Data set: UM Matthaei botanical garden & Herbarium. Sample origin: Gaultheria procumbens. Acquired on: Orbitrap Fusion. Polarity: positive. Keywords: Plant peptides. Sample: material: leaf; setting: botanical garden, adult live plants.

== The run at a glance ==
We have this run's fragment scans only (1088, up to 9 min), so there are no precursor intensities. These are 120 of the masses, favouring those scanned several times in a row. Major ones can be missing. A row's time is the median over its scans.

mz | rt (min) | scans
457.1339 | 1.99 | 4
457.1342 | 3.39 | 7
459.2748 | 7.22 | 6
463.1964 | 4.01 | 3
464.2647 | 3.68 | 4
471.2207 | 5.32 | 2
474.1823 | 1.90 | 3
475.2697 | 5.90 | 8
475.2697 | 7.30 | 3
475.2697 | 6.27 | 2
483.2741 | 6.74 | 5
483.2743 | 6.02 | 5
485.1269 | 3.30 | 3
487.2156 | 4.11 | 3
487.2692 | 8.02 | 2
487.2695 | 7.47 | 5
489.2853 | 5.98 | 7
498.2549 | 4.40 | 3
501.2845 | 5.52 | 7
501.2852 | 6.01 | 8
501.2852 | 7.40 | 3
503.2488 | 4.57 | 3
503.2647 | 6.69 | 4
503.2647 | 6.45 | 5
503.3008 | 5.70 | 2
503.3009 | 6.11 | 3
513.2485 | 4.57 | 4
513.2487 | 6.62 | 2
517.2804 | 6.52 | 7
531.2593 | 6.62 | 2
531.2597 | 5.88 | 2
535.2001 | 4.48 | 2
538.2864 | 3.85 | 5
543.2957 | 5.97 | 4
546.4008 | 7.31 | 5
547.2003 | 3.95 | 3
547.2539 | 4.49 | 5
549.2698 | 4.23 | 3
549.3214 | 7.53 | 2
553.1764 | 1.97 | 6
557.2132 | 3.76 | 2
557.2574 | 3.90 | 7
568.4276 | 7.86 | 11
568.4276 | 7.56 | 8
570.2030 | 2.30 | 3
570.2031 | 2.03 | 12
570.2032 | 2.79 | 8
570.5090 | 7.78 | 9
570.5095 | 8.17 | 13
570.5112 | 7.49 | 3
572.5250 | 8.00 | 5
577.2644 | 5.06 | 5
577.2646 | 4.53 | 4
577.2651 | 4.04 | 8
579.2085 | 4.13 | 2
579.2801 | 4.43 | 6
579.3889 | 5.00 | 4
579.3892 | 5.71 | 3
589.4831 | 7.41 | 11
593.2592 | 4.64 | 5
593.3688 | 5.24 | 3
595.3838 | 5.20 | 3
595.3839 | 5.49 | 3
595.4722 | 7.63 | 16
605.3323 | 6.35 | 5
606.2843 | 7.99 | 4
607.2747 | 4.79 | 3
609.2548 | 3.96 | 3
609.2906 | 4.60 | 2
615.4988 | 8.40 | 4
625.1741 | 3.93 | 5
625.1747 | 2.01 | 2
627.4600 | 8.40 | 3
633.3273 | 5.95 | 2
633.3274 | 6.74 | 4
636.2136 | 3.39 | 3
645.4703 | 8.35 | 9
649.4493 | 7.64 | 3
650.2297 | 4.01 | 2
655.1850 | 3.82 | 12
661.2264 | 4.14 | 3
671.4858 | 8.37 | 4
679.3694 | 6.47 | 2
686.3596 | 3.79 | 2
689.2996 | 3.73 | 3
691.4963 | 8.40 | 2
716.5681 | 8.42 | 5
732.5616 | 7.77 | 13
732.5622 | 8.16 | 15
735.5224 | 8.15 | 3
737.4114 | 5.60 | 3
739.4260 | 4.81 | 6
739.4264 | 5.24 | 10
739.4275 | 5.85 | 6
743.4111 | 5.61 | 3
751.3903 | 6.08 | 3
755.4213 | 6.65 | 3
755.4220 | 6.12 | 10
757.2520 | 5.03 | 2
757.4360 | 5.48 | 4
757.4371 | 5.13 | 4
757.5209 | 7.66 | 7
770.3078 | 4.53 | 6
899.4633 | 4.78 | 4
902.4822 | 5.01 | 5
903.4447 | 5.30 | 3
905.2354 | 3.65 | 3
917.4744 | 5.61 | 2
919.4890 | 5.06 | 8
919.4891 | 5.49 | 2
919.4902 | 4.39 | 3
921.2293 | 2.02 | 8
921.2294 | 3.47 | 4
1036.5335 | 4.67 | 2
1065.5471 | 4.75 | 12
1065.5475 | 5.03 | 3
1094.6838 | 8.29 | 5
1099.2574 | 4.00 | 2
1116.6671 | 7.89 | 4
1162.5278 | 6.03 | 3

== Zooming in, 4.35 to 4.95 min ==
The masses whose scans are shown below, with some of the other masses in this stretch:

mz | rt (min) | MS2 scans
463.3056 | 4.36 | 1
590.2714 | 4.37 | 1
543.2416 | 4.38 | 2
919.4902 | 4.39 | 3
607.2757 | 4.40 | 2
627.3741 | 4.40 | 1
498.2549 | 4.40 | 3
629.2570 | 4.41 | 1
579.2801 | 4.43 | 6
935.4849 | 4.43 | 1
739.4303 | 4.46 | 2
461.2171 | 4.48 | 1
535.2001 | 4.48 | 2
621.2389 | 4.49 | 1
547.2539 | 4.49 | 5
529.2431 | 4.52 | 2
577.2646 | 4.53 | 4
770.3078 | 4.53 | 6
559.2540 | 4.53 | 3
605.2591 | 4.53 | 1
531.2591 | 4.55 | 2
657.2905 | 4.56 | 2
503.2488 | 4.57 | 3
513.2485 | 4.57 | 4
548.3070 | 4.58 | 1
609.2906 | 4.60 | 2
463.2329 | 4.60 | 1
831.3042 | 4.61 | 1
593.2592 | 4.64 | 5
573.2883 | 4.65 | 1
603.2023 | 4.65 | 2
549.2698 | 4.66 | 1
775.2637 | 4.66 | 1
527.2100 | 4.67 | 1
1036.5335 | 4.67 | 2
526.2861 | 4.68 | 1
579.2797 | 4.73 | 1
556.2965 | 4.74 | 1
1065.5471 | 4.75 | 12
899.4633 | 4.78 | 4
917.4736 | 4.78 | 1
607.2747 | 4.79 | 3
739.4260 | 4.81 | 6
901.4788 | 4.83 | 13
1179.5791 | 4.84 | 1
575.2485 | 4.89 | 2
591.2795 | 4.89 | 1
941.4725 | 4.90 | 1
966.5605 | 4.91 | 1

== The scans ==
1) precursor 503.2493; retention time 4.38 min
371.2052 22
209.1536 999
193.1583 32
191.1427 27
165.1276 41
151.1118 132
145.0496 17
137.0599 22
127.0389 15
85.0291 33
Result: Composition C24H39O11+; not identified further. Likely class: Fatty Acyls.
Assigned peaks: 209.1536: C13H21O2+; 165.1276: C11H17O+; 151.1118: C10H15O+

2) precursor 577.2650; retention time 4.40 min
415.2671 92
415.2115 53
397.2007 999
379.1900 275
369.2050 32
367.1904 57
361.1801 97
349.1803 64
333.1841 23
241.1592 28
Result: Likely formula C30H40O11 ([M+H]+, ion C30H41O11+). Likely class: Steroids and steroid derivatives.
Assigned peaks: 415.2115: C24H31O6+; 397.2007: C24H29O5+; 379.1900: C24H27O4+; 367.1904: C23H27O4+; 349.1803: C23H25O3+

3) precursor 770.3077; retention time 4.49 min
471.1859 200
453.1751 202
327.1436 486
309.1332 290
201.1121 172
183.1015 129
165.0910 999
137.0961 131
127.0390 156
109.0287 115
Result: Likely formula C32H48O20 ([M+NH4]+, ion C32H52NO20+).
Assigned peaks: 471.1859: C22H31O11+; 453.1751: C22H29O10+; 327.1436: C16H23O7+; 309.1332: C16H21O6+; 201.1121: C10H17O4+; 183.1015: C10H15O3+; 165.0910: C10H13O2+; 137.0961: C9H13O+; 127.0390: C6H7O3+; 109.0287: C6H5O2+

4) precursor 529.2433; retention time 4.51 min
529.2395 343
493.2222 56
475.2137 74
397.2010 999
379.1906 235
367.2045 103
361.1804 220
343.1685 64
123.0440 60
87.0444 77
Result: Likely formula C29H36O9 ([M+H]+, ion C29H37O9+). Likely class: Steroids and steroid derivatives.
Assigned peaks: 529.2395: precursor; 493.2222: C29H33O7+; 475.2137: C29H31O6+; 397.2010: C24H29O5+; 379.1906: C24H27O4+; 367.2045: C27H27O+; 361.1804: C24H25O3+; 123.0440: C7H7O2+; 87.0444: C4H7O2+

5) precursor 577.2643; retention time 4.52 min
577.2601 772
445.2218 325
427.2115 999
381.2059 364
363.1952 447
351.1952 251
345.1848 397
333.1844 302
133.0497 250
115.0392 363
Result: Precursor loses C5H8O4 to 445.2218. Low-mass fragments fit 115.0392 C5H7O3+. Formula: undetermined. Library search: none.

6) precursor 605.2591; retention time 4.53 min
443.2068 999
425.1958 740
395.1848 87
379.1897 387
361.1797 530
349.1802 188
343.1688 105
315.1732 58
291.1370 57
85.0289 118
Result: Ion formula probably C31H41O12+.
Assigned peaks: 443.2068: C25H31O7+; 425.1958: C25H29O6+; 395.1848: C24H27O5+; 379.1897: C24H27O4+; 361.1797: C24H25O3+; 349.1802: C23H25O3+; 315.1732: C23H23O+; 291.1370: C20H19O2+; 85.0289: C4H5O2+

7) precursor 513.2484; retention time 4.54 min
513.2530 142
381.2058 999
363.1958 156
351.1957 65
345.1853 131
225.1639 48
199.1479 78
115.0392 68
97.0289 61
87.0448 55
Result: Composition C29H37O8+; not identified further. Likely class: Steroids and steroid derivatives.
Assigned peaks: 513.2530: precursor; 381.2058: C24H29O4+; 363.1958: C24H27O3+; 351.1957: C23H27O3+; 345.1853: C24H25O2+; 225.1639: C17H21+; 199.1479: C15H19+; 115.0392: C5H7O3+; 97.0289: C5H5O2+; 87.0448: C4H7O2+

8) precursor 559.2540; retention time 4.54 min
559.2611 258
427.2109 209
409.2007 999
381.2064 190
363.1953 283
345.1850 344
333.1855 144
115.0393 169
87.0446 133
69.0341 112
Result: Ion formula probably C30H39O10+.
Assigned peaks: 427.2109: C25H31O6+; 409.2007: C25H29O5+; 381.2064: C24H29O4+; 363.1953: C24H27O3+; 345.1850: C24H25O2+; 333.1855: C23H25O2+; 115.0393: C5H7O3+; 87.0446: C4H7O2+; 69.0341: C4H5O+

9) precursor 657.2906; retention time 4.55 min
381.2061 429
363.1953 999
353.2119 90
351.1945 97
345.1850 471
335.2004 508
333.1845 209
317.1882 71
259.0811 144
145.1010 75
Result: Composition C35H45O12+; not identified further. Likely class: Steroids and steroid derivatives.
Assigned peaks: 381.2061: C24H29O4+; 363.1953: C24H27O3+; 353.2119: C23H29O3+; 351.1945: C23H27O3+; 345.1850: C24H25O2+; 335.2004: C23H27O2+; 333.1845: C23H25O2+; 259.0811: C11H15O7+; 145.1010: C11H13+

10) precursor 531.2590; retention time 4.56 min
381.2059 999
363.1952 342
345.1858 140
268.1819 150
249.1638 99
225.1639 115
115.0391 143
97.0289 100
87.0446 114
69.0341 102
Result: Composition C29H39O9+; not identified further. Likely class: Steroids and steroid derivatives.
Assigned peaks: 381.2059: C24H29O4+; 363.1952: C24H27O3+; 268.1819: C19H24O+•; 249.1638: C19H21+; 225.1639: C17H21+; 115.0391: C5H7O3+; 97.0289: C5H5O2+; 87.0446: C4H7O2+; 69.0341: C4H5O+

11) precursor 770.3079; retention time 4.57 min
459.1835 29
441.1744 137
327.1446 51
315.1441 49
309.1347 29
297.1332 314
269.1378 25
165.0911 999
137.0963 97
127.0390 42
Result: Likely formula C32H48O20 ([M+NH4]+, ion C32H52NO20+).
Assigned peaks: 441.1744: C21H29O10+; 327.1446: C16H23O7+; 315.1441: C15H23O7+; 297.1332: C15H21O6+; 165.0911: C10H13O2+; 137.0963: C9H13O+; 127.0390: C6H7O3+

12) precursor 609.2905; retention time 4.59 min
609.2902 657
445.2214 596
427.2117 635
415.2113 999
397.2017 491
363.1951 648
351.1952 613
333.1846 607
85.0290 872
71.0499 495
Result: Likely formula C31H44O12 ([M+H]+, ion C31H45O12+). Likely class: Steroids and steroid derivatives.
Assigned peaks: 609.2902: precursor; 445.2214: C25H33O7+; 427.2117: C25H31O6+; 415.2113: C24H31O6+; 397.2017: C24H29O5+; 351.1952: C23H27O3+; 333.1846: C23H25O2+; 85.0290: C4H5O2+; 71.0499: C4H7O+

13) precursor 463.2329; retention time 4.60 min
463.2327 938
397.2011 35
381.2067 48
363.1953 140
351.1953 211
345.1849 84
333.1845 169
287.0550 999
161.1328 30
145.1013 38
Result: Ion formula probably C25H35O8+.

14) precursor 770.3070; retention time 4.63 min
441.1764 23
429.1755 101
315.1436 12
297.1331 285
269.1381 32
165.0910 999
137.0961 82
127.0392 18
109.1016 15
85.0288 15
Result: Likely formula C32H48O20 ([M+NH4]+, ion C32H52NO20+).
Assigned peaks: 429.1755: C20H29O10+; 297.1331: C15H21O6+; 165.0910: C10H13O2+; 137.0961: C9H13O+

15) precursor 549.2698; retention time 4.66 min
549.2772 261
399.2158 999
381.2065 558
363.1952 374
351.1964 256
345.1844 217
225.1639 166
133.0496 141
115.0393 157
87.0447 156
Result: Likely formula C29H40O10 ([M+H]+, ion C29H41O10+). Likely class: Steroids and steroid derivatives.
Assigned peaks: 399.2158: C24H31O5+; 381.2065: C24H29O4+; 351.1964: C23H27O3+; 225.1639: C17H21+; 133.0496: C5H9O4+; 115.0393: C5H7O3+; 87.0447: C4H7O2+

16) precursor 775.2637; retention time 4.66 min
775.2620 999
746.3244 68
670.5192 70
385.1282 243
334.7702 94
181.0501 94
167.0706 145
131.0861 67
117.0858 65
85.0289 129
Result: Likely formula C32H48O20 ([M+Na]+, ion C32H48NaO20+). Another ion of the same compound would help confirm this.
Assigned peaks: 775.2620: precursor; 385.1282: C21H21O7+; 181.0501: C9H9O4+; 167.0706: C9H11O3+; 131.0861: C10H11+; 85.0289: C4H5O2+

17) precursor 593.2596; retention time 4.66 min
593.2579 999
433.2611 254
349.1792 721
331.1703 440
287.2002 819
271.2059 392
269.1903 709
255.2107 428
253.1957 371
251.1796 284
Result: Ion formula probably C30H41O12+. Likely class: Steroids and steroid derivatives.
Assigned peaks: 593.2579: precursor; 433.2611: C25H37O6+; 349.1792: C23H25O3+; 287.2002: C19H27O2+; 271.2059: C19H27O+; 269.1903: C19H25O+; 255.2107: C19H27+; 253.1957: C19H25+; 251.1796: C19H23+

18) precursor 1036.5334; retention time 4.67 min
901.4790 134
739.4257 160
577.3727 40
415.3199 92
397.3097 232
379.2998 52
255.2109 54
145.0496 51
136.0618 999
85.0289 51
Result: Composition C49H82NO22+; not identified further. A better scan would help confirm this.

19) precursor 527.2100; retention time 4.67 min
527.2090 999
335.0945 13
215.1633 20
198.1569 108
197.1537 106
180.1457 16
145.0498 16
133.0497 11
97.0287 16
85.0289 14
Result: Ion formula probably C23H36NaO12+.
Assigned peaks: 527.2090: precursor; 335.0945: C11H20NaO10+; 215.1633: C12H23O3+; 197.1537: C12H21O2+; 145.0498: C6H9O4+; 133.0497: C5H9O4+; 97.0287: C5H5O2+; 85.0289: C4H5O2+
Candidates for C23H36O12 [M+Na]+, with the chance of each: COc1ccc(CCCCOC2OC(CO)C(OC3OC(CO)C(O)C(O)C3O)C(O)C2O)cc1: 14%; other: 86%

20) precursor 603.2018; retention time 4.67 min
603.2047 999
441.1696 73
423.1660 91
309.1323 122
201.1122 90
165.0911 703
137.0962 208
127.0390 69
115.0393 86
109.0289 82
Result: Ion formula probably C28H36NaO13+. A better scan would help confirm this.
Assigned peaks: 603.2047: precursor; 423.1660: C21H27O9+; 201.1122: C10H17O4+; 165.0911: C10H13O2+; 137.0962: C9H13O+; 127.0390: C6H7O3+; 115.0393: C5H7O3+; 109.0289: C6H5O2+

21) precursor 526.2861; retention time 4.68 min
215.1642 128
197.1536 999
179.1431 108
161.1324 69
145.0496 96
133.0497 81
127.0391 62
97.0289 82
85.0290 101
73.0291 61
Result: Likely formula C23H40O12 ([M+NH4]+, ion C23H44NO12+). Likely class: Fatty Acyls.
Assigned peaks: 215.1642: C12H23O3+; 197.1536: C12H21O2+; 179.1431: C12H19O+; 161.1324: C12H17+; 145.0496: C6H9O4+; 133.0497: C5H9O4+; 127.0391: C6H7O3+; 97.0289: C5H5O2+; 85.0290: C4H5O2+; 73.0291: C3H5O2+

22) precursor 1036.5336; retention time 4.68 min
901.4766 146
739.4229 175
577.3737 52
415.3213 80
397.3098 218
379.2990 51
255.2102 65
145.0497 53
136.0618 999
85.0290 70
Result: Composition C49H82NO22+; not identified further. A better scan would help confirm this.

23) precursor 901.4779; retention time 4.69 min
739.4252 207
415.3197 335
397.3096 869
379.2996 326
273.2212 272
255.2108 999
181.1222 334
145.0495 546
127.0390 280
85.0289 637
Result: Tentatively C=C(CCC1(O)OC2CC3C4CCC5CC(OC6OC(CO)C(O)C(O)C6OC6OC(CO)C(O)C(O)C6O)CCC5(C)C4CCC3(C)C2C1C)COC1OC(CO)C(O)C(O)C1O or a related isomer (C45H74O19, [M+H-H2O]+). Likely class: Steroids and steroid derivatives.
Assigned peaks: 739.4252: C39H63O13+; 415.3197: C27H43O3+; 397.3096: C27H41O2+; 379.2996: C27H39O+; 273.2212: C19H29O+; 255.2108: C19H27+; 181.1222: C11H17O2+; 145.0495: C6H9O4+; 127.0390: C6H7O3+; 85.0289: C4H5O2+

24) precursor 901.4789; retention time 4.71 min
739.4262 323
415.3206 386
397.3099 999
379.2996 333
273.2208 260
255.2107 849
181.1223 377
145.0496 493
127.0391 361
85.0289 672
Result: Tentatively C=C(CCC1(O)OC2CC3C4CCC5CC(OC6OC(CO)C(O)C(O)C6OC6OC(CO)C(O)C(O)C6O)CCC5(C)C4CCC3(C)C2C1C)COC1OC(CO)C(O)C(O)C1O or a related isomer (C45H74O19, [M+H-H2O]+). Likely class: Steroids and steroid derivatives.
Assigned peaks: 739.4262: C39H63O13+; 415.3206: C27H43O3+; 397.3099: C27H41O2+; 379.2996: C27H39O+; 273.2208: C19H29O+; 255.2107: C19H27+; 181.1223: C11H17O2+; 145.0496: C6H9O4+; 127.0391: C6H7O3+; 85.0289: C4H5O2+

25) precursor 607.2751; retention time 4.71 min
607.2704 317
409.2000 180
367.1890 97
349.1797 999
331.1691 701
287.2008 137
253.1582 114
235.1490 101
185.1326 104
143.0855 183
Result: Likely formula C31H42O12 ([M+H]+, ion C31H43O12+).
Assigned peaks: 607.2704: precursor; 409.2000: C25H29O5+; 367.1890: C23H27O4+; 349.1797: C23H25O3+; 331.1691: C23H23O2+; 287.2008: C19H27O2+; 253.1582: C18H21O+; 235.1490: C18H19+; 185.1326: C14H17+; 143.0855: C11H11+
Candidates for C31H42O12 [M+H]+, with the chance of each: CC(=O)OCC12C(OC(C)=O)CC(OC(C)=O)CC1(O)CCC1C2C(OC(C)=O)CC2(C)C(C3=CC(=O)OC3)CCC12O: 14%; CC(=O)OC1CC2(O)C3CCC4CC5OC6OC(CO)CC(O)C6(O)OC5CC4(C=O)C3CCC2(C)C1C1=CC(=O)OC1: 8%; CC(=O)OC1CC2CCC3C(C(=O)CC4(C)C(C5=CC(=O)OC5)=CCC34OC3OC(CO)C(O)C(O)C3O)C2(C)CC1O (in silico): 3%; other: 75%

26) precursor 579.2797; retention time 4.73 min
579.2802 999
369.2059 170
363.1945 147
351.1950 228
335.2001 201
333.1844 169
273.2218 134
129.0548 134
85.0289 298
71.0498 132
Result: Likely formula C30H42O11 ([M+H]+, ion C30H43O11+). Likely class: Steroids and steroid derivatives.
Assigned peaks: 579.2802: precursor; 369.2059: C23H29O4+; 351.1950: C23H27O3+; 335.2001: C23H27O2+; 273.2218: C19H29O+; 129.0548: C6H9O3+; 85.0289: C4H5O2+; 71.0498: C4H7O+
Candidates for C30H42O11 [M+H]+, with the chance of each: Hellebrigenin glucoside, CC12CCC3C(CCC4(O)CC(OC5OC(CO)C(O)C(O)C5O)CCC34C=O)C1(O)CCC2c1ccc(=O)oc1: 6%; CC1OC(OC2CCC3(C=O)C4CCC5(C)C(c6ccc(=O)oc6)C(O)CC5(O)C4CCC3(O)C2)C(O)C(O)C1O: 4%; CC12CCC3C(CCC4CC(OC5OC(CO)C(O)C(O)C5O)CCC43C=O)C1(O)CC(O)C2c1ccc(=O)oc1: 4%; other: 86%

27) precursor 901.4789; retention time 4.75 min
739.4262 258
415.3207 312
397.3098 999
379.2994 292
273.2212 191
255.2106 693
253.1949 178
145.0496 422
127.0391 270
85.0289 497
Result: Tentatively C=C(CCC1(O)OC2CC3C4CCC5CC(OC6OC(CO)C(O)C(O)C6OC6OC(CO)C(O)C(O)C6O)CCC5(C)C4CCC3(C)C2C1C)COC1OC(CO)C(O)C(O)C1O or a related isomer (C45H74O19, [M+H-H2O]+). Likely class: Steroids and steroid derivatives.
Assigned peaks: 739.4262: C39H63O13+; 415.3207: C27H43O3+; 397.3098: C27H41O2+; 379.2994: C27H39O+; 273.2212: C19H29O+; 255.2106: C19H27+; 253.1949: C19H25+; 145.0496: C6H9O4+; 127.0391: C6H7O3+; 85.0289: C4H5O2+

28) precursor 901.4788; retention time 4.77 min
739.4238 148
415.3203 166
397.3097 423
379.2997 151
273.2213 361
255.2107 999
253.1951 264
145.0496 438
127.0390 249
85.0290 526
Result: Tentatively C=C(CCC1(O)OC2CC3C4CCC5CC(OC6OC(CO)C(O)C(O)C6OC6OC(CO)C(O)C(O)C6O)CCC5(C)C4CCC3(C)C2C1C)COC1OC(CO)C(O)C(O)C1O or a related isomer (C45H74O19, [M+H-H2O]+). Likely class: Steroids and steroid derivatives.
Assigned peaks: 739.4238: C39H63O13+; 415.3203: C27H43O3+; 397.3097: C27H41O2+; 379.2997: C27H39O+; 273.2213: C19H29O+; 255.2107: C19H27+; 253.1951: C19H25+; 145.0496: C6H9O4+; 127.0390: C6H7O3+; 85.0290: C4H5O2+

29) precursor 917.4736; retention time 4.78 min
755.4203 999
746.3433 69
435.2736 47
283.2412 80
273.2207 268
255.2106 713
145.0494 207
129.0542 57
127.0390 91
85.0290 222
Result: Composition C45H73O19+; not identified further. Likely class: Steroids and steroid derivatives.
Assigned peaks: 755.4203: C39H63O14+; 435.2736: C25H39O6+; 283.2412: C21H31+; 273.2207: C19H29O+; 255.2106: C19H27+; 145.0494: C6H9O4+; 129.0542: C6H9O3+; 127.0390: C6H7O3+; 85.0290: C4H5O2+

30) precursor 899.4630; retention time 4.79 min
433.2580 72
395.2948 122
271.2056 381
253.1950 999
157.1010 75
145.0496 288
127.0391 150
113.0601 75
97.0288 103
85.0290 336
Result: Composition C45H71O18+; not identified further. Likely class: Steroids and steroid derivatives.
Assigned peaks: 433.2580: C25H37O6+; 395.2948: C27H39O2+; 271.2056: C19H27O+; 253.1950: C19H25+; 157.1010: C12H13+; 145.0496: C6H9O4+; 127.0391: C6H7O3+; 113.0601: C6H9O2+; 97.0288: C5H5O2+; 85.0290: C4H5O2+

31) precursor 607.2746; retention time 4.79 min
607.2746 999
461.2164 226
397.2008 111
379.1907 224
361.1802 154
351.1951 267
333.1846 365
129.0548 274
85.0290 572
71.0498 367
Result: Likely formula C31H42O12 ([M+H]+, ion C31H43O12+). Likely class: Steroids and steroid derivatives.
Assigned peaks: 607.2746: precursor; 461.2164: C25H33O8+; 397.2008: C24H29O5+; 379.1907: C24H27O4+; 351.1951: C23H27O3+; 333.1846: C23H25O2+; 129.0548: C6H9O3+; 85.0290: C4H5O2+; 71.0498: C4H7O+
Candidates for C31H42O12 [M+H]+, with the chance of each: CC1OC(OC2CCC3(C=O)C4CCC5(C)C(c6ccc(=O)oc6)C(OC=O)CC5(O)C4CCC3(O)C2)C(O)C(O)C1O (in silico): 16%; other: 84%

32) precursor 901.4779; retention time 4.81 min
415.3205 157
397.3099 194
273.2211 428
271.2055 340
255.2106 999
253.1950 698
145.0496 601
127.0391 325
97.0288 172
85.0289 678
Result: Tentatively C=C(CCC1(O)OC2CC3C4CCC5CC(OC6OC(CO)C(O)C(O)C6OC6OC(CO)C(O)C(O)C6O)CCC5(C)C4CCC3(C)C2C1C)COC1OC(CO)C(O)C(O)C1O or a related isomer (C45H74O19, [M+H-H2O]+). Likely class: Steroids and steroid derivatives.
Assigned peaks: 415.3205: C27H43O3+; 397.3099: C27H41O2+; 273.2211: C19H29O+; 271.2055: C19H27O+; 255.2106: C19H27+; 253.1950: C19H25+; 145.0496: C6H9O4+; 127.0391: C6H7O3+; 97.0288: C5H5O2+; 85.0289: C4H5O2+

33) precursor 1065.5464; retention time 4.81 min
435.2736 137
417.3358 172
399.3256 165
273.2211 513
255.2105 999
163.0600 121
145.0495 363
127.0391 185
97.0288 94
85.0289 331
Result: Level 3: related to the [M+H]+ ion of Shatavarin I, CC(CCC1(O)OC2CC3C4CCC5CC(OC6OC(CO)C(OC7OC(C)C(O)C(O)C7O)C(O)C6OC6OC(CO)C(O)C(O)C6O)CCC5(C)C4CCC3(C)C2C1C)COC1OC(CO)C(O)C(O)C1O, with -H2 (-2.0157 Da). Likely C51H84O23, observed as [M+H]+. The link is tentative.
Assigned peaks: 417.3358: C27H45O3+; 399.3256: C27H43O2+; 273.2211: C19H29O+; 255.2105: C19H27+; 163.0600: C6H11O5+; 145.0495: C6H9O4+; 127.0391: C6H7O3+; 97.0288: C5H5O2+; 85.0289: C4H5O2+

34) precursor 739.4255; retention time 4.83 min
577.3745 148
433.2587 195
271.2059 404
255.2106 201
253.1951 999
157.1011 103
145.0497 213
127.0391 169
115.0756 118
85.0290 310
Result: Likely formula C39H62O13 ([M+H]+, ion C39H63O13+). Likely class: Steroids and steroid derivatives.
Assigned peaks: 577.3745: C33H53O8+; 433.2587: C25H37O6+; 271.2059: C19H27O+; 255.2106: C19H27+; 253.1951: C19H25+; 157.1011: C12H13+; 145.0497: C6H9O4+; 127.0391: C6H7O3+; 115.0756: C6H11O2+; 85.0290: C4H5O2+
Candidates, with the chance of each: Funkioside C, CC1CCC2(OC1)OC1CC3C4CC=C5CC(OC6OC(CO)C(OC7OC(CO)C(O)C(O)C7O)C(O)C6O)CCC5(C)C4CCC3(C)C1C2C as [M+H]+: 9%; CC(CCC1(O)OC2CC3C4CC=C5CC(OC6OC(CO)C(O)C(O)C6O)CCC5(C)C4CCC3(C)C2C1C)COC1OC(CO)C(O)C(O)C1O as [M+H-H2O]+: 8%; Melongoside F, CC1CCC2(OC1)OC1CC3C4CC=C5CC(OC6OC(CO)C(O)C(O)C6OC6OC(CO)C(O)C(O)C6O)CCC5(C)C4CCC3(C)C1C2C as [M+H]+: 5%; other: 78%

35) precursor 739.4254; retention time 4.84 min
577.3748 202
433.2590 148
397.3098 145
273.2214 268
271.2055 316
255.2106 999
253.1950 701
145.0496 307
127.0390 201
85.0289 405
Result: Tentatively Melongoside F, CC1CCC2(OC1)OC1CC3C4CC=C5CC(OC6OC(CO)C(O)C(O)C6OC6OC(CO)C(O)C(O)C6O)CCC5(C)C4CCC3(C)C1C2C or a related isomer (C39H62O13, [M+H]+). Likely class: Steroids and steroid derivatives.
Assigned peaks: 577.3748: C33H53O8+; 433.2590: C25H37O6+; 397.3098: C27H41O2+; 273.2214: C19H29O+; 271.2055: C19H27O+; 255.2106: C19H27+; 253.1950: C19H25+; 145.0496: C6H9O4+; 127.0390: C6H7O3+; 85.0289: C4H5O2+

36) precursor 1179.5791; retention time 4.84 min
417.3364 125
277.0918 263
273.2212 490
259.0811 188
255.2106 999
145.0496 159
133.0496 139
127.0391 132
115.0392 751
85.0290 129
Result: Tentatively CC1CCC2(OC1)OC1CC3C4CCC5CC(OC6OC(CO)C(OC7OC(CO)C(O)C(OC8OC(CO)C(O)C(O)C8O)C7OC7OC(CO)C(O)C(O)C7OC7OCC(O)C(O)C7O)C(O)C6O)CCC5(C)C4CCC3(C)C1C2C or a related isomer (C56H92O27, [M+H-H2O]+). Likely class: Steroids and steroid derivatives.
Assigned peaks: 417.3364: C27H45O3+; 277.0918: C11H17O8+; 273.2212: C19H29O+; 259.0811: C11H15O7+; 255.2106: C19H27+; 145.0496: C6H9O4+; 133.0496: C5H9O4+; 127.0391: C6H7O3+; 115.0392: C5H7O3+; 85.0290: C4H5O2+

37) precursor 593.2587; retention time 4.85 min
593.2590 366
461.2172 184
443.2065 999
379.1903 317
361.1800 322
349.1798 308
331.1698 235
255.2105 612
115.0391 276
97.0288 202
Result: Ion formula probably C30H41O12+.
Assigned peaks: 593.2590: precursor; 461.2172: C25H33O8+; 443.2065: C25H31O7+; 379.1903: C24H27O4+; 349.1798: C23H25O3+; 255.2105: C19H27+; 115.0391: C5H7O3+; 97.0288: C5H5O2+

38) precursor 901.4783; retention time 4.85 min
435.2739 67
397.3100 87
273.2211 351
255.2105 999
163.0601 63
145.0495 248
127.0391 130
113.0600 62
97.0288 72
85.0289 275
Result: Tentatively C=C(CCC1(O)OC2CC3C4CCC5CC(OC6OC(CO)C(O)C(O)C6OC6OC(CO)C(O)C(O)C6O)CCC5(C)C4CCC3(C)C2C1C)COC1OC(CO)C(O)C(O)C1O or a related isomer (C45H74O19, [M+H-H2O]+). Likely class: Steroids and steroid derivatives.
Assigned peaks: 435.2739: C25H39O6+; 397.3100: C27H41O2+; 273.2211: C19H29O+; 255.2105: C19H27+; 163.0601: C6H11O5+; 145.0495: C6H9O4+; 127.0391: C6H7O3+; 113.0600: C6H9O2+; 97.0288: C5H5O2+; 85.0289: C4H5O2+

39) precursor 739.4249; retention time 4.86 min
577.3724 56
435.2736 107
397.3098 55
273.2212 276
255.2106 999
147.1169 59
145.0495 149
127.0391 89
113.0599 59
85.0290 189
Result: Composition C39H63O13+; not identified further. Likely class: Steroids and steroid derivatives.
Assigned peaks: 577.3724: C33H53O8+; 435.2736: C25H39O6+; 397.3098: C27H41O2+; 273.2212: C19H29O+; 255.2106: C19H27+; 147.1169: C11H15+; 145.0495: C6H9O4+; 127.0391: C6H7O3+; 113.0599: C6H9O2+; 85.0290: C4H5O2+

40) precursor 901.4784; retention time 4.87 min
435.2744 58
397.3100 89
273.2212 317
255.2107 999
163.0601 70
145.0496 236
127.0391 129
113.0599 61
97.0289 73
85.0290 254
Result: Tentatively C=C(CCC1(O)OC2CC3C4CCC5CC(OC6OC(CO)C(O)C(O)C6OC6OC(CO)C(O)C(O)C6O)CCC5(C)C4CCC3(C)C2C1C)COC1OC(CO)C(O)C(O)C1O or a related isomer (C45H74O19, [M+H-H2O]+). Likely class: Steroids and steroid derivatives.
Assigned peaks: 435.2744: C25H39O6+; 397.3100: C27H41O2+; 273.2212: C19H29O+; 255.2107: C19H27+; 163.0601: C6H11O5+; 145.0496: C6H9O4+; 127.0391: C6H7O3+; 113.0599: C6H9O2+; 97.0289: C5H5O2+; 85.0290: C4H5O2+

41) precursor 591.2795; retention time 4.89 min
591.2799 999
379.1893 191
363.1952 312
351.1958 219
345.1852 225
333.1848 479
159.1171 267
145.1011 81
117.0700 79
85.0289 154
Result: Ion formula probably C31H43O11+.
Assigned peaks: 591.2799: precursor; 379.1893: C24H27O4+; 363.1952: C24H27O3+; 351.1958: C23H27O3+; 333.1848: C23H25O2+; 159.1171: C12H15+; 145.1011: C11H13+; 117.0700: C9H9+; 85.0289: C4H5O2+

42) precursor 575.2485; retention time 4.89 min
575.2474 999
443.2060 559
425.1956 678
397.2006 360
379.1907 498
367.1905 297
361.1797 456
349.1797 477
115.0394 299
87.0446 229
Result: Composition C30H39O11+; not identified further.
Assigned peaks: 575.2474: precursor; 443.2060: C25H31O7+; 425.1956: C25H29O6+; 397.2006: C24H29O5+; 379.1907: C24H27O4+; 367.1905: C23H27O4+; 361.1797: C24H25O3+; 349.1797: C23H25O3+; 115.0394: C5H7O3+; 87.0446: C4H7O2+

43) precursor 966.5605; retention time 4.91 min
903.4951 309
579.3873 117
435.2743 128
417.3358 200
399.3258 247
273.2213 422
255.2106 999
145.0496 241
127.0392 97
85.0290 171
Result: Likely formula C47H80O19 ([M+NH4]+, ion C47H84NO19+). Likely class: Steroids and steroid derivatives.
Assigned peaks: 903.4951: C45H75O18+; 579.3873: C33H55O8+; 435.2743: C25H39O6+; 417.3358: C27H45O3+; 399.3258: C27H43O2+; 273.2213: C19H29O+; 255.2106: C19H27+; 145.0496: C6H9O4+; 127.0392: C6H7O3+; 85.0290: C4H5O2+

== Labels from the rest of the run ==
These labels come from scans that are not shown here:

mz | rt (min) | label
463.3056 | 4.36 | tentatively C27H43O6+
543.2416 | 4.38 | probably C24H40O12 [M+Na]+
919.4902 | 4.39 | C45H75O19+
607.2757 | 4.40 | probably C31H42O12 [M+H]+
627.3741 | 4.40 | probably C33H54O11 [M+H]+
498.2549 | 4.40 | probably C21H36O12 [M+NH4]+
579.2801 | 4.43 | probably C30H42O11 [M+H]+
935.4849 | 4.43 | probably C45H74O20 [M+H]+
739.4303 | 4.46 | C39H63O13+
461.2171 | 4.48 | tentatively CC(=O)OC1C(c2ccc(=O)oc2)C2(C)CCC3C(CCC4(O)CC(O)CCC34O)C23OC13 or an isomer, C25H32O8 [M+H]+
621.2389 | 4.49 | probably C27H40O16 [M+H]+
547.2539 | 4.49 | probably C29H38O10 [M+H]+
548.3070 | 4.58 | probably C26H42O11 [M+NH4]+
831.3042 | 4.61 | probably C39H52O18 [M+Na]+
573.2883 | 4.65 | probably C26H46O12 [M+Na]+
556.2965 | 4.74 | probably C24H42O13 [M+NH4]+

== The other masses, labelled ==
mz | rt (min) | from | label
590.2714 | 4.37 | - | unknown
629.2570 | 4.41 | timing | probably [M+Na]+ of the molecule that gives 607.2757 (C31H42O12)
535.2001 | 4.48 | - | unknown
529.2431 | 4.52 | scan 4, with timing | probably [M+H-H2O]+ of the molecule that gives 547.2539 (C29H38O10)
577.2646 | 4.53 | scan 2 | probably C30H40O11 [M+H]+
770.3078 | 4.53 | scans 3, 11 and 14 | probably C32H48O20 [M+NH4]+
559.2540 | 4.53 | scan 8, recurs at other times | tentatively C30H39O10+ (perhaps background, or a peak's tail)
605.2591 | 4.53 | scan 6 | tentatively C31H41O12+
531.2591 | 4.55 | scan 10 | C29H39O9+
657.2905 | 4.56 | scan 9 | C35H45O12+
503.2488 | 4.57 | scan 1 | C24H39O11+
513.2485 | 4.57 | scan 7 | C29H37O8+
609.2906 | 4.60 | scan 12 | probably C31H44O12 [M+H]+
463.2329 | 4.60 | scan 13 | tentatively C25H35O8+
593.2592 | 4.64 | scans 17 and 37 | tentatively C30H41O12+
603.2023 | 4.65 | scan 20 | tentatively C28H36NaO13+
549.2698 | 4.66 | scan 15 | probably C29H40O10 [M+H]+
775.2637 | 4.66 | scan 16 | probably C32H48O20 [M+Na]+
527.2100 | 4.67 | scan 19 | tentatively C23H36NaO12+
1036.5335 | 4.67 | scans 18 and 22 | probably C49H82NO22+
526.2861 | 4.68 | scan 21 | probably C23H40O12 [M+NH4]+
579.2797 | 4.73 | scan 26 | probably C30H42O11 [M+H]+
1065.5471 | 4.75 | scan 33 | probably C51H84O23 [M+H]+
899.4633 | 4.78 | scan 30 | C45H71O18+
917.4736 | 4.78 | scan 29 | C45H73O19+
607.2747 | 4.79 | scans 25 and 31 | probably C31H42O12 [M+H]+
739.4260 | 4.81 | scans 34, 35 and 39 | tentatively Melongoside F or an isomer, C39H62O13 [M+H]+
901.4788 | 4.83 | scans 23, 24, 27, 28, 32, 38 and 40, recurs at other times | tentatively C=C(CCC1(O)OC2CC3C4CCC5CC(OC6OC(CO)C(O)C(O)C6OC6OC(CO)C(O)C(O)C6O)CCC5(C)C4CCC3(C)C2C1C)COC1OC(CO)C(O)C(O)C1O or an isomer, C45H74O19 [M+H-H2O]+ (perhaps background, or a peak's tail)
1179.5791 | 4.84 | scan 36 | tentatively CC1CCC2(OC1)OC1CC3C4CCC5CC(OC6OC(CO)C(OC7OC(CO)C(O)C(OC8OC(CO)C(O)C(O)C8O)C7OC7OC(CO)C(O)C(O)C7OC7OCC(O)C(O)C7O)C(O)C6O)CCC5(C)C4CCC3(C)C1C2C or an isomer, C56H92O27 [M+H-H2O]+
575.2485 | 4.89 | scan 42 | C30H39O11+
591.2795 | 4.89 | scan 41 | tentatively C31H43O11+
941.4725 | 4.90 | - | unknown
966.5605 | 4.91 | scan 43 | probably C47H80O19 [M+NH4]+

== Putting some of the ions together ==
- At 4.40 min, 2 masses probably come from one molecule, C31H42O12: 607.2757 [M+H]+ and 629.2570 [M+Na]+.
- At 4.49 min, 2 masses probably come from one molecule, C29H38O10: 547.2539 [M+H]+ and 529.2431 [M+H-H2O]+.